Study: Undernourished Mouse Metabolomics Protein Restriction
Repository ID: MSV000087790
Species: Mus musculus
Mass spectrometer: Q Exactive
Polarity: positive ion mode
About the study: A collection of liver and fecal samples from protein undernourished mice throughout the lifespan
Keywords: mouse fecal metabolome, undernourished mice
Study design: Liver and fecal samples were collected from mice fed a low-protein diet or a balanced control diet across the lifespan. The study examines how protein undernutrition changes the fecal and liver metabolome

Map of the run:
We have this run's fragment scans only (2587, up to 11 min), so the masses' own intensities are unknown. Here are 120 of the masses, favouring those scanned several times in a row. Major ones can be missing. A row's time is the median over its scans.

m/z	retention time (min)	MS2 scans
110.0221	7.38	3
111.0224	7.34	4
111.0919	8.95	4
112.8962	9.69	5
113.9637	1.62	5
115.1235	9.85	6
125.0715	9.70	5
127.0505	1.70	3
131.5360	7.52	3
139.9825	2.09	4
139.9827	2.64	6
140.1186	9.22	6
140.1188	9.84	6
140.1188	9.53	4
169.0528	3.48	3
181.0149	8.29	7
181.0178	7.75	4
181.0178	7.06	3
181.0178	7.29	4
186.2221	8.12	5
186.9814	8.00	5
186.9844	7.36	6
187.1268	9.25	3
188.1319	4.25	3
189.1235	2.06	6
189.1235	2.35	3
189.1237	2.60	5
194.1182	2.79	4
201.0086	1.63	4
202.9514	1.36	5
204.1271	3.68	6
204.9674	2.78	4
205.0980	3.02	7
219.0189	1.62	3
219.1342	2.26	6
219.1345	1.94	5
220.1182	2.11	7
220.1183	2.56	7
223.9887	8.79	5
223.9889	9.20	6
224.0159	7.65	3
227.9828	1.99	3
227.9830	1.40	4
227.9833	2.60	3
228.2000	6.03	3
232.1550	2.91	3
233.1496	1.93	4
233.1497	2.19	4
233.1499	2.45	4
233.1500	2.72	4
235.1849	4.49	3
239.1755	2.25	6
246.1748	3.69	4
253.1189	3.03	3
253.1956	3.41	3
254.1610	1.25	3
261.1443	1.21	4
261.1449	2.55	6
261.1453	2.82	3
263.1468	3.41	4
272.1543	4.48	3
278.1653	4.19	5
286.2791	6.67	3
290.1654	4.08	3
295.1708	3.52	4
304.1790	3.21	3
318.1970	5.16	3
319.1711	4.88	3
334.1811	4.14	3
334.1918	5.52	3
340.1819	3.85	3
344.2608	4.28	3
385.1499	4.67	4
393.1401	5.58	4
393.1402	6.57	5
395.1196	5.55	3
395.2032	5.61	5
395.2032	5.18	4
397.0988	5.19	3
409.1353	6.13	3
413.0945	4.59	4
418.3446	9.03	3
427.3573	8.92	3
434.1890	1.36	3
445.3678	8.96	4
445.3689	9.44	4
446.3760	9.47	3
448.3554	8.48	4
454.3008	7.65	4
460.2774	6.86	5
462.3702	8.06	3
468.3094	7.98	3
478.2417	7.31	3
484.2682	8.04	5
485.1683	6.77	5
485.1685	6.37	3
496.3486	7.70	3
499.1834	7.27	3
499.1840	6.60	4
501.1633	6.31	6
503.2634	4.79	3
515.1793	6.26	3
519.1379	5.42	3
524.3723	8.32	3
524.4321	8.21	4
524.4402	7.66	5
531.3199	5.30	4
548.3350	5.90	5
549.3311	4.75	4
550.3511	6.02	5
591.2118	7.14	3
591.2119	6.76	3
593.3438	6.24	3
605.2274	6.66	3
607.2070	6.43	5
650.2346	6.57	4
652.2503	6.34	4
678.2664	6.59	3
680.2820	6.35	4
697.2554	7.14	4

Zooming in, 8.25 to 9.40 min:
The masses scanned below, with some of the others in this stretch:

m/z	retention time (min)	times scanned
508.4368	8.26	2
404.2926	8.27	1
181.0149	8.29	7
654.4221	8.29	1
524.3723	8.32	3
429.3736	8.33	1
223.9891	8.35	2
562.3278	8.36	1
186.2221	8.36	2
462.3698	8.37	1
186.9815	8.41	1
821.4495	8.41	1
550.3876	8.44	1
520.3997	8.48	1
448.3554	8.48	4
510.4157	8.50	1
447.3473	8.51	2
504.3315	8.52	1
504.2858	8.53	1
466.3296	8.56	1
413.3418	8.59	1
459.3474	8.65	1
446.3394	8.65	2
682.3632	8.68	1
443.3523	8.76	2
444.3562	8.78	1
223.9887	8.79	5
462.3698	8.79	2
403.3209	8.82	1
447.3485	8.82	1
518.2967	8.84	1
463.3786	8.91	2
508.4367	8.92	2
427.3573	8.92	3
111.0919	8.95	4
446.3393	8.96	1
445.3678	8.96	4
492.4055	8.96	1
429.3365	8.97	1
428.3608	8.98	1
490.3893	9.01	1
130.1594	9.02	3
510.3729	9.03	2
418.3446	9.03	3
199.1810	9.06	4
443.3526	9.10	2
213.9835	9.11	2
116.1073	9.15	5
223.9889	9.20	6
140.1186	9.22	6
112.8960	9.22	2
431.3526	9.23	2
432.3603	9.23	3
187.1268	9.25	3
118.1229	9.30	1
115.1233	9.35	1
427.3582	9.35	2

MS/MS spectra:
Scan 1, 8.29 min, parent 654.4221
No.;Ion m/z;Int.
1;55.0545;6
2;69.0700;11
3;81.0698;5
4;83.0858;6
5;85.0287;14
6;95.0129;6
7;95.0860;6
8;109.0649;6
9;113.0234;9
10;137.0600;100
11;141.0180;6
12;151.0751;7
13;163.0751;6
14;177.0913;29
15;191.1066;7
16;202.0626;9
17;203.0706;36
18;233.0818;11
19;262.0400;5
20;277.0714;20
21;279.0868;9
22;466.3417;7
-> Low-mass fragments fit 113.0234 C5H5O3+, 95.0860 C7H11+, 95.0129 C5H3O2+, 85.0287 C4H5O2+, 83.0858 C6H11+, 81.0698 C6H9+, 69.0700 C5H9+, 55.0545 C4H7+.

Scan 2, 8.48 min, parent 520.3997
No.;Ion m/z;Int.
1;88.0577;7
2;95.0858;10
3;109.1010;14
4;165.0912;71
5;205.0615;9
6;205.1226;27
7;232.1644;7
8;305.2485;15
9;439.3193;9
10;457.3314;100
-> C31H54NO5+; most likely C31H50O5 as [M+NH4]+. No structure assigned. Likely class: Prenol lipids.
Annotated peaks:
  95.0858 C7H11+
  109.1010 C8H13+
  165.0912 C10H13O2+
  205.1226 C13H17O2+
  305.2485 C20H33O2+
  439.3193 C29H43O3+
  457.3314 C29H45O4+

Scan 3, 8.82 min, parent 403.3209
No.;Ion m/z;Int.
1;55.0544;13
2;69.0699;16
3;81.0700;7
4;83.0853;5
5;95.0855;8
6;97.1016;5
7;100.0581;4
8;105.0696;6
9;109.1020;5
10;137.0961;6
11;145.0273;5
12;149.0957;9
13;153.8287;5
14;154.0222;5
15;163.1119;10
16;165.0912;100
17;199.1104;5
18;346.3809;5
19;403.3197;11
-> The ion is C26H43O3+.
Chance of each structure:
  CC(=O)Oc1c(C)c(C)c2c(c1C)CCC(C)(CCCC(C)CCCC(C)C)O2 as [M+H]+: 0.22
  Cc1c(C)c2c(c(C)c1O)CCC(C)(CCCC(C)CCCC(C)CCC=O)O2 as [M+H]+ (in silico): 0.09
  Cc1c(C)c2c(c(C)c1OCOCO)CCC(C)(CCCC(C)CCCC(C)C)O2 as [M+H-H2O]+: 0.05
  CCCCCCCCCCCCC1(C)CCc2c(C=O)c(OC)c(C)c(C)c2O1 as [M+H]+: 0.05
  none of these: 0.59
Annotated peaks:
  55.0544 C4H7+
  69.0699 C5H9+
  81.0700 C6H9+
  83.0853 C6H11+
  95.0855 C7H11+
  97.1016 C7H13+
  105.0696 C8H9+
  109.1020 C8H13+
  137.0961 C9H13O+
  145.0273 C9H5O2+
  149.0957 C10H13O+
  163.1119 C11H15O+
  165.0912 C10H13O2+
  199.1104 C14H15O+
  403.3197 C26H43O3+ precursor

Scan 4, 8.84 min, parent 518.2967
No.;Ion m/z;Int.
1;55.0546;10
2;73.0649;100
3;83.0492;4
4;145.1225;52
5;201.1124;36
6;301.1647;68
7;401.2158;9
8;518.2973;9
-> Tentative composition C25H44NO10+.
Chance of each structure for C25H40O10 [M+NH4]+:
  CC(C)C1OC(=O)C(C(C)C)OC(=O)C(C(C)C)OC(=O)C(C(C)C)OC(=O)C(C(C)C)OC1=O (in silico): 0.16
  none of these: 0.84
Annotated peaks:
  55.0546 C4H7+
  73.0649 C4H9O+
  83.0492 C5H7O+
  145.1225 C8H17O2+
  201.1124 C10H17O4+
  301.1647 C15H25O6+
  401.2158 C20H33O8+
  518.2973 C25H44NO10+ precursor

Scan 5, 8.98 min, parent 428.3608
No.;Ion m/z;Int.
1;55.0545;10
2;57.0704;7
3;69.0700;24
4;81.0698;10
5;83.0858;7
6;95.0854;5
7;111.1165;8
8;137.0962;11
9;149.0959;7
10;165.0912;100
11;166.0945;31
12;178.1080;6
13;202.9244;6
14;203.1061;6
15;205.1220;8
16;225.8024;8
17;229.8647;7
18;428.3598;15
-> Low-mass fragments fit 111.1165 C8H15+, 95.0854 C7H11+, 83.0858 C6H11+, 81.0698 C6H9+, 69.0700 C5H9+, 57.0704 C4H9+, 55.0545 C4H7+.

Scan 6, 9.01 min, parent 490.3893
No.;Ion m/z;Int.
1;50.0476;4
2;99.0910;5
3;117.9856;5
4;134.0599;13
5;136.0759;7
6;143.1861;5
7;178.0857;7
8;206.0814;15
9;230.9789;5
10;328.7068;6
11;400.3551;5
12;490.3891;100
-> Tentative composition C30H52NO4+. This scan alone may not settle the call.
Annotated peaks:
  134.0599 C8H8NO+
  136.0759 C8H10NO+
  178.0857 C10H12NO2+
  206.0814 C11H12NO3+
  490.3891 C30H52NO4+ precursor

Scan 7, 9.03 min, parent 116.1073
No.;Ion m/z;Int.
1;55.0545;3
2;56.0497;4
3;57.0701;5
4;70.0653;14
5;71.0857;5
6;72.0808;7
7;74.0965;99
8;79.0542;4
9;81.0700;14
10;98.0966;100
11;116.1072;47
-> The ion is C6H14NO+.
Annotated peaks:
  57.0701 C4H9+
  70.0653 C4H8N+
  71.0857 C5H11+
  72.0808 C4H10N+
  74.0965 C4H12N+
  81.0700 C6H9+
  98.0966 C6H12N+
  116.1072 C6H14NO+ precursor

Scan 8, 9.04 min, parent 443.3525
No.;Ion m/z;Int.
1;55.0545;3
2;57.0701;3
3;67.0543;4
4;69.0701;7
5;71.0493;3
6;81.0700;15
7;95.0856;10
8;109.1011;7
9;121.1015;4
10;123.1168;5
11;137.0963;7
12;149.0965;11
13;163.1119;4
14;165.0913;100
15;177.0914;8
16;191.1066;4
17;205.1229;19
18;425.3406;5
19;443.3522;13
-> The ion is C29H47O3+. Likely class: Prenol lipids.
Annotated peaks:
  69.0701 C5H9+
  81.0700 C6H9+
  95.0856 C7H11+
  109.1011 C8H13+
  123.1168 C9H15+
  137.0963 C9H13O+
  149.0965 C10H13O+
  163.1119 C11H15O+
  165.0913 C10H13O2+
  177.0914 C11H13O2+
  191.1066 C12H15O2+
  205.1229 C13H17O2+
  425.3406 C29H45O2+
  443.3522 C29H47O3+ precursor

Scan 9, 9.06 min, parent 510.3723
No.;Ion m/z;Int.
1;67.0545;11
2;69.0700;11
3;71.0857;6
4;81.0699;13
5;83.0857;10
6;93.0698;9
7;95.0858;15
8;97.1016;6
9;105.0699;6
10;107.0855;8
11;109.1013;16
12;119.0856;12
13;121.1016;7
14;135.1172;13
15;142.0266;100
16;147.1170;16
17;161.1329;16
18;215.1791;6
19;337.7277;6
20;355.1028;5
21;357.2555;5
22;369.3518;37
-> Level 3: C29H52NO4P | [M+H]+ | CC(C)CCCC(C)C1CCC2C3CC=C4CC(OP(=O)(O)OCCN)CCC4(C)C3CCC12C or isomer.
Annotated peaks:
  67.0545 C5H7+
  69.0700 C5H9+
  71.0857 C5H11+
  81.0699 C6H9+
  83.0857 C6H11+
  93.0698 C7H9+
  95.0858 C7H11+
  97.1016 C7H13+
  105.0699 C8H9+
  107.0855 C8H11+
  109.1013 C8H13+
  119.0856 C9H11+
  121.1016 C9H13+
  135.1172 C10H15+
  142.0266 C2H9NO4P+
  147.1170 C11H15+
  161.1329 C12H17+
  215.1791 C16H23+
  369.3518 C27H45+

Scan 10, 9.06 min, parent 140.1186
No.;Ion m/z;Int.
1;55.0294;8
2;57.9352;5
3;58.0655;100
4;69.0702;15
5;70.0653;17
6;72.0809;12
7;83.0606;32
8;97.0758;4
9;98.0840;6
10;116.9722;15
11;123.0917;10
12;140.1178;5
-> C7H14N3+; most likely C7H13N3 as [M+H]+. No structure assigned.
Chance of each structure for C7H13N3 [M+H]+:
  Triazabicyclodecene, C1CN=C2NCCCN2C1: 0.23
  none of these: 0.77
Annotated peaks:
  55.0294 C2H3N2+
  58.0655 C3H8N+
  69.0702 C5H9+
  70.0653 C4H8N+
  72.0809 C4H10N+
  83.0606 C4H7N2+
  123.0917 C7H11N2+
  140.1178 C7H14N3+ precursor

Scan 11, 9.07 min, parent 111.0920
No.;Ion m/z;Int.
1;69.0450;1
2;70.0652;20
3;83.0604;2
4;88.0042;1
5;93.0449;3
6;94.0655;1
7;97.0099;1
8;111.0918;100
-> The ion is C6H11N2+.
Annotated peaks:
  69.0450 C3H5N2+
  70.0652 C4H8N+
  83.0604 C4H7N2+
  94.0655 C6H8N+
  111.0918 C6H11N2+ precursor

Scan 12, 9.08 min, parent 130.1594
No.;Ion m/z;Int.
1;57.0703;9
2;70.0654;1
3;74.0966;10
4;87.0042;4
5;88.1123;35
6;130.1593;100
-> The ion is C8H20N+. Likely class: Organonitrogen compounds.
Annotated peaks:
  57.0703 C4H9+
  74.0966 C4H12N+
  88.1123 C5H14N+
  130.1593 C8H20N+ precursor

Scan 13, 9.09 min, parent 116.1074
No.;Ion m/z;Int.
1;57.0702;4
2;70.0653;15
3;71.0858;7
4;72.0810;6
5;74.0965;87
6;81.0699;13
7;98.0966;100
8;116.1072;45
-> The ion is C6H14NO+.
Annotated peaks:
  57.0702 C4H9+
  70.0653 C4H8N+
  71.0858 C5H11+
  72.0810 C4H10N+
  74.0965 C4H12N+
  81.0699 C6H9+
  98.0966 C6H12N+
  116.1072 C6H14NO+ precursor

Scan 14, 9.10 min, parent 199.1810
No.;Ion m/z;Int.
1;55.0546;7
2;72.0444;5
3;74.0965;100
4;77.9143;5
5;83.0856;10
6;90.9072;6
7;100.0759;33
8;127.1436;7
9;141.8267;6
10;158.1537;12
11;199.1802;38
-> C11H23N2O+; most likely C11H22N2O as [M+H]+. No structure assigned.
Chance of each structure for C11H22N2O [M+H]+:
  3-cyclohexyl-1,1-diethylurea, CCN(CC)C(=O)NC1CCCCC1: 0.20
  none of these: 0.80
Annotated peaks:
  55.0546 C4H7+
  72.0444 C3H6NO+
  74.0965 C4H12N+
  83.0856 C6H11+
  100.0759 C5H10NO+
  158.1537 C9H20NO+
  199.1802 C11H23N2O+ precursor

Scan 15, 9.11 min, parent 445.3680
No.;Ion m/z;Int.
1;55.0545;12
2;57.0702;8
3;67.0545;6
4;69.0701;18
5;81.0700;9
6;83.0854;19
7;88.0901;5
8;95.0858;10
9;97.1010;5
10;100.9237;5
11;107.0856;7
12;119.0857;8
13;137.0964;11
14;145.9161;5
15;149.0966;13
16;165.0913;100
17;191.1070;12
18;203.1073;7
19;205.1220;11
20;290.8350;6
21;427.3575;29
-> The ion is C29H49O3+. Likely class: Prenol lipids.
Annotated peaks:
  55.0545 C4H7+
  57.0702 C4H9+
  67.0545 C5H7+
  69.0701 C5H9+
  81.0700 C6H9+
  83.0854 C6H11+
  95.0858 C7H11+
  97.1010 C7H13+
  107.0856 C8H11+
  119.0857 C9H11+
  137.0964 C9H13O+
  149.0966 C10H13O+
  165.0913 C10H13O2+
  191.1070 C12H15O2+
  203.1073 C13H15O2+
  205.1220 C13H17O2+
  427.3575 C29H47O2+

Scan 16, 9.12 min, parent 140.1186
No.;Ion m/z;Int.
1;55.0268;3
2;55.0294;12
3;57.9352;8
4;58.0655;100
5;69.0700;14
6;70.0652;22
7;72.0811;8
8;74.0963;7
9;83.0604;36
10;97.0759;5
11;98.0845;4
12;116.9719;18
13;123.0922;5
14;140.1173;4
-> C7H14N3+; most likely C7H13N3 as [M+H]+. No structure assigned.
Chance of each structure for C7H13N3 [M+H]+:
  Triazabicyclodecene, C1CN=C2NCCCN2C1: 0.23
  none of these: 0.77
Annotated peaks:
  55.0294 C2H3N2+
  58.0655 C3H8N+
  69.0700 C5H9+
  70.0652 C4H8N+
  72.0811 C4H10N+
  74.0963 C4H12N+
  83.0604 C4H7N2+
  97.0759 C5H9N2+
  123.0922 C7H11N2+
  140.1173 C7H14N3+ precursor

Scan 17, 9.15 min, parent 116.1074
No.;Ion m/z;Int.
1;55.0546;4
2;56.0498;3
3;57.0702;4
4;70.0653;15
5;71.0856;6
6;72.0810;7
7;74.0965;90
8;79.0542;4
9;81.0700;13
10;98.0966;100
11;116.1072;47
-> The ion is C6H14NO+.
Annotated peaks:
  57.0702 C4H9+
  70.0653 C4H8N+
  71.0856 C5H11+
  72.0810 C4H10N+
  74.0965 C4H12N+
  81.0700 C6H9+
  98.0966 C6H12N+
  116.1072 C6H14NO+ precursor

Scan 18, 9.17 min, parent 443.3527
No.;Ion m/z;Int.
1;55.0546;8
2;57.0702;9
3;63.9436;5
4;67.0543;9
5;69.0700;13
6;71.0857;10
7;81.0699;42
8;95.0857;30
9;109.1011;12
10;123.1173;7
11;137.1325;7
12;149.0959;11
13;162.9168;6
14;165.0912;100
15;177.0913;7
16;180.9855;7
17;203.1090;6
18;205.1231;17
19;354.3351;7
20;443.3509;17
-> The ion is C29H47O3+. Likely class: Prenol lipids.
Chance of each structure:
  13'-carboxy-alpha-tocopherol, Cc1c(C)c2c(c(C)c1O)CCC(C)(CCCC(C)CCCC(C)CCCC(C)C(=O)O)O2 as [M+H-H2O]+: 0.17
  CC(C)=CCCC(C)=CCCC(C)=CCCC(C)(O)CCc1c(C)c(O)c(C)c(C)c1O as [M+H]+: 0.06
  CC(C=O)=CCCC(C)CCCC(C)CCCC1(C)CCc2c(C)c(O)c(C)c(C)c2O1 as [M+H]+ (in silico): 0.04
  none of these: 0.73
Annotated peaks:
  55.0546 C4H7+
  57.0702 C4H9+
  67.0543 C5H7+
  69.0700 C5H9+
  71.0857 C5H11+
  81.0699 C6H9+
  95.0857 C7H11+
  109.1011 C8H13+
  123.1173 C9H15+
  137.1325 C10H17+
  149.0959 C10H13O+
  165.0912 C10H13O2+
  177.0913 C11H13O2+
  205.1231 C13H17O2+
  443.3509 C29H47O3+ precursor

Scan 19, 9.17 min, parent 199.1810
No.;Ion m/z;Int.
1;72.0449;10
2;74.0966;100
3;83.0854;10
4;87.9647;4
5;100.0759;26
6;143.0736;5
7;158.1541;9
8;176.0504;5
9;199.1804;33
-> C11H23N2O+; most likely C11H22N2O as [M+H]+. No structure assigned.
Chance of each structure for C11H22N2O [M+H]+:
  3-cyclohexyl-1,1-diethylurea, CCN(CC)C(=O)NC1CCCCC1: 0.20
  none of these: 0.80
Annotated peaks:
  72.0449 C3H6NO+
  74.0966 C4H12N+
  83.0854 C6H11+
  100.0759 C5H10NO+
  158.1541 C9H20NO+
  199.1804 C11H23N2O+ precursor

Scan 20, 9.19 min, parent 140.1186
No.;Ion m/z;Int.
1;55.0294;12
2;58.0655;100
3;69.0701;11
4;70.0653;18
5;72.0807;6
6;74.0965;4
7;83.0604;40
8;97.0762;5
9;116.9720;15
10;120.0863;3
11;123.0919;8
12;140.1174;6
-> C7H14N3+; most likely C7H13N3 as [M+H]+. No structure assigned.
Chance of each structure for C7H13N3 [M+H]+:
  Triazabicyclodecene, C1CN=C2NCCCN2C1: 0.23
  none of these: 0.77
Annotated peaks:
  55.0294 C2H3N2+
  58.0655 C3H8N+
  69.0701 C5H9+
  70.0653 C4H8N+
  72.0807 C4H10N+
  74.0965 C4H12N+
  83.0604 C4H7N2+
  97.0762 C5H9N2+
  123.0919 C7H11N2+
  140.1174 C7H14N3+ precursor

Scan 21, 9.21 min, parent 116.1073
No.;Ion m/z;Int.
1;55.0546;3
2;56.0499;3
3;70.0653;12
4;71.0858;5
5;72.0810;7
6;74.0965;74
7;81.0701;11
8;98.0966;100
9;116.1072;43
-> The ion is C6H14NO+.
Annotated peaks:
  70.0653 C4H8N+
  71.0858 C5H11+
  72.0810 C4H10N+
  74.0965 C4H12N+
  81.0701 C6H9+
  98.0966 C6H12N+
  116.1072 C6H14NO+ precursor

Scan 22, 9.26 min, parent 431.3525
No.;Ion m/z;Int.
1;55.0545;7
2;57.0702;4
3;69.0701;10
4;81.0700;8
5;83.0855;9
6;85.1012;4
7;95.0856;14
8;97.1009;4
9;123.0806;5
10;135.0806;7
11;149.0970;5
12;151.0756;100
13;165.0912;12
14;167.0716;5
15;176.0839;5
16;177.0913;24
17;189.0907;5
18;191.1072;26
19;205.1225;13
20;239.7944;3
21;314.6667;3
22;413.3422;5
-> The ion is C28H47O3+. Likely class: Prenol lipids.
Annotated peaks:
  55.0545 C4H7+
  57.0702 C4H9+
  69.0701 C5H9+
  81.0700 C6H9+
  83.0855 C6H11+
  85.1012 C6H13+
  95.0856 C7H11+
  123.0806 C8H11O+
  135.0806 C9H11O+
  149.0970 C10H13O+
  151.0756 C9H11O2+
  165.0912 C10H13O2+
  167.0716 C9H11O3+
  177.0913 C11H13O2+
  189.0907 C12H13O2+
  191.1072 C12H15O2+
  205.1225 C13H17O2+
  413.3422 C28H45O2+

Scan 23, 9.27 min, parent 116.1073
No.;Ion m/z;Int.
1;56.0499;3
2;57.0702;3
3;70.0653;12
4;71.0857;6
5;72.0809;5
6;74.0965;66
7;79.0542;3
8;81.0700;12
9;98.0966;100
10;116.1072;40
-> The ion is C6H14NO+.
Annotated peaks:
  70.0653 C4H8N+
  71.0857 C5H11+
  72.0809 C4H10N+
  74.0965 C4H12N+
  81.0700 C6H9+
  98.0966 C6H12N+
  116.1072 C6H14NO+ precursor

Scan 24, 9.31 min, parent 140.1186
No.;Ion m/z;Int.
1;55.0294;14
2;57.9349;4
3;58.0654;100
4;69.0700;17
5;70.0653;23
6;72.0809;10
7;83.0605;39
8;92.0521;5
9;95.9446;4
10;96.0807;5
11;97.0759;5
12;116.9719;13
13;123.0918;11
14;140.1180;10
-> C7H14N3+; most likely C7H13N3 as [M+H]+. No structure assigned.
Chance of each structure for C7H13N3 [M+H]+:
  Triazabicyclodecene, C1CN=C2NCCCN2C1: 0.23
  none of these: 0.77
Annotated peaks:
  55.0294 C2H3N2+
  58.0654 C3H8N+
  69.0700 C5H9+
  70.0653 C4H8N+
  72.0809 C4H10N+
  83.0605 C4H7N2+
  96.0807 C6H10N+
  97.0759 C5H9N2+
  123.0918 C7H11N2+
  140.1180 C7H14N3+ precursor

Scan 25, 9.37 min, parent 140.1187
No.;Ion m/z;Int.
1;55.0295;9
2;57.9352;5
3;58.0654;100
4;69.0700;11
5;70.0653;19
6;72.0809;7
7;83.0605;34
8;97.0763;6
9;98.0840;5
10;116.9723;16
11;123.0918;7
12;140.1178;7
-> C7H14N3+; most likely C7H13N3 as [M+H]+. No structure assigned.
Chance of each structure for C7H13N3 [M+H]+:
  Triazabicyclodecene, C1CN=C2NCCCN2C1: 0.23
  none of these: 0.77
Annotated peaks:
  55.0295 C2H3N2+
  58.0654 C3H8N+
  69.0700 C5H9+
  70.0653 C4H8N+
  72.0809 C4H10N+
  83.0605 C4H7N2+
  97.0763 C5H9N2+
  123.0918 C7H11N2+
  140.1178 C7H14N3+ precursor

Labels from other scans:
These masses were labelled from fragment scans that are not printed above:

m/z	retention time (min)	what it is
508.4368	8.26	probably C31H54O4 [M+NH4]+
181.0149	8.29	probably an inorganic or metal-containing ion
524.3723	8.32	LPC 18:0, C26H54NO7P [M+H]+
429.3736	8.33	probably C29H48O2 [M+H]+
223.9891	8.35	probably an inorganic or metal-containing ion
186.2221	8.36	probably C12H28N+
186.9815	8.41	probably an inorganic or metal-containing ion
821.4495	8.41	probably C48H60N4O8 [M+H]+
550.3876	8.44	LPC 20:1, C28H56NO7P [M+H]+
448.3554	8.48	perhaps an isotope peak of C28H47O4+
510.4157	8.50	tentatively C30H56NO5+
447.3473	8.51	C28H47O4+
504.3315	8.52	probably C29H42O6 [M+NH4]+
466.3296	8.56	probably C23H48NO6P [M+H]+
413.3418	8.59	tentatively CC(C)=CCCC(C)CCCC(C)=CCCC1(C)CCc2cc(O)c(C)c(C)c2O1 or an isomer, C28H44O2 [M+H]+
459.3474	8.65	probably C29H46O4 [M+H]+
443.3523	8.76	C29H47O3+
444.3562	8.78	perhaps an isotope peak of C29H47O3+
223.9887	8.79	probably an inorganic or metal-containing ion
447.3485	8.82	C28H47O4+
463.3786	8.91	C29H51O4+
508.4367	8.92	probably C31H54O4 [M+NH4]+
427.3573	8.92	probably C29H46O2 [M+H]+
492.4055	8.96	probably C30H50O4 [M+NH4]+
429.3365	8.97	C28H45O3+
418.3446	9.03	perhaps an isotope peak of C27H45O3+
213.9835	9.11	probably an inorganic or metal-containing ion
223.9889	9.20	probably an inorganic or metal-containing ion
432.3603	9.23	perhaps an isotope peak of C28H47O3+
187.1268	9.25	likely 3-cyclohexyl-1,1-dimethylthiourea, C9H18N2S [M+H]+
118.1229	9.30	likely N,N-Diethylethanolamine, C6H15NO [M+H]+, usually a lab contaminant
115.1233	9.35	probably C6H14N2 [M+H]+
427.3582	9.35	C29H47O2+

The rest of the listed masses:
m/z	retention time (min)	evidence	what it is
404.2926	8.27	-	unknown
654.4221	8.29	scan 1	unknown
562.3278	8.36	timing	probably [M+K]+ of the molecule that gives 524.3723 (LPC 18:0)
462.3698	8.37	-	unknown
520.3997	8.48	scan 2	probably C31H50O5 [M+NH4]+
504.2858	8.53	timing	probably [M+K]+ of the molecule that gives 466.3296 (C23H48NO6P)
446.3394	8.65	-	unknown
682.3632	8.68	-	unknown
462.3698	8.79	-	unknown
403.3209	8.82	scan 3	C26H43O3+
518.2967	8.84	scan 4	tentatively C25H44NO10+
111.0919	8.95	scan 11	C6H11N2+
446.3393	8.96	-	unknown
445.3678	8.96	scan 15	C29H49O3+
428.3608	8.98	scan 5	unknown
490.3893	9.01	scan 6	tentatively C30H52NO4+
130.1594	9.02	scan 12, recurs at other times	C8H20N+ (perhaps background, or a peak's tail)
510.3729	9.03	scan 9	tentatively CC(C)CCCC(C)C1CCC2C3CC=C4CC(OP(=O)(O)OCCN)CCC4(C)C3CCC12C or an isomer, C29H52NO4P [M+H]+
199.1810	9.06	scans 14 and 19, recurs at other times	probably C11H22N2O [M+H]+ (perhaps background, or a peak's tail)
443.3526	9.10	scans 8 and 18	C29H47O3+
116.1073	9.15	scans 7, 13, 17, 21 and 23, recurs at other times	C6H14NO+ (perhaps background, or a peak's tail)
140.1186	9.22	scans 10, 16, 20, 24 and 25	probably C7H13N3 [M+H]+
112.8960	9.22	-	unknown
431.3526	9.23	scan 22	C28H47O3+

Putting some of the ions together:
- At 8.32 min, 2 masses probably come from one molecule, LPC 18:0 (C26H54NO7P): 524.3723 [M+H]+ and 562.3278 [M+K]+.
- At 8.56 min, 2 masses probably come from one molecule, C23H48NO6P: 466.3296 [M+H]+ and 504.2858 [M+K]+.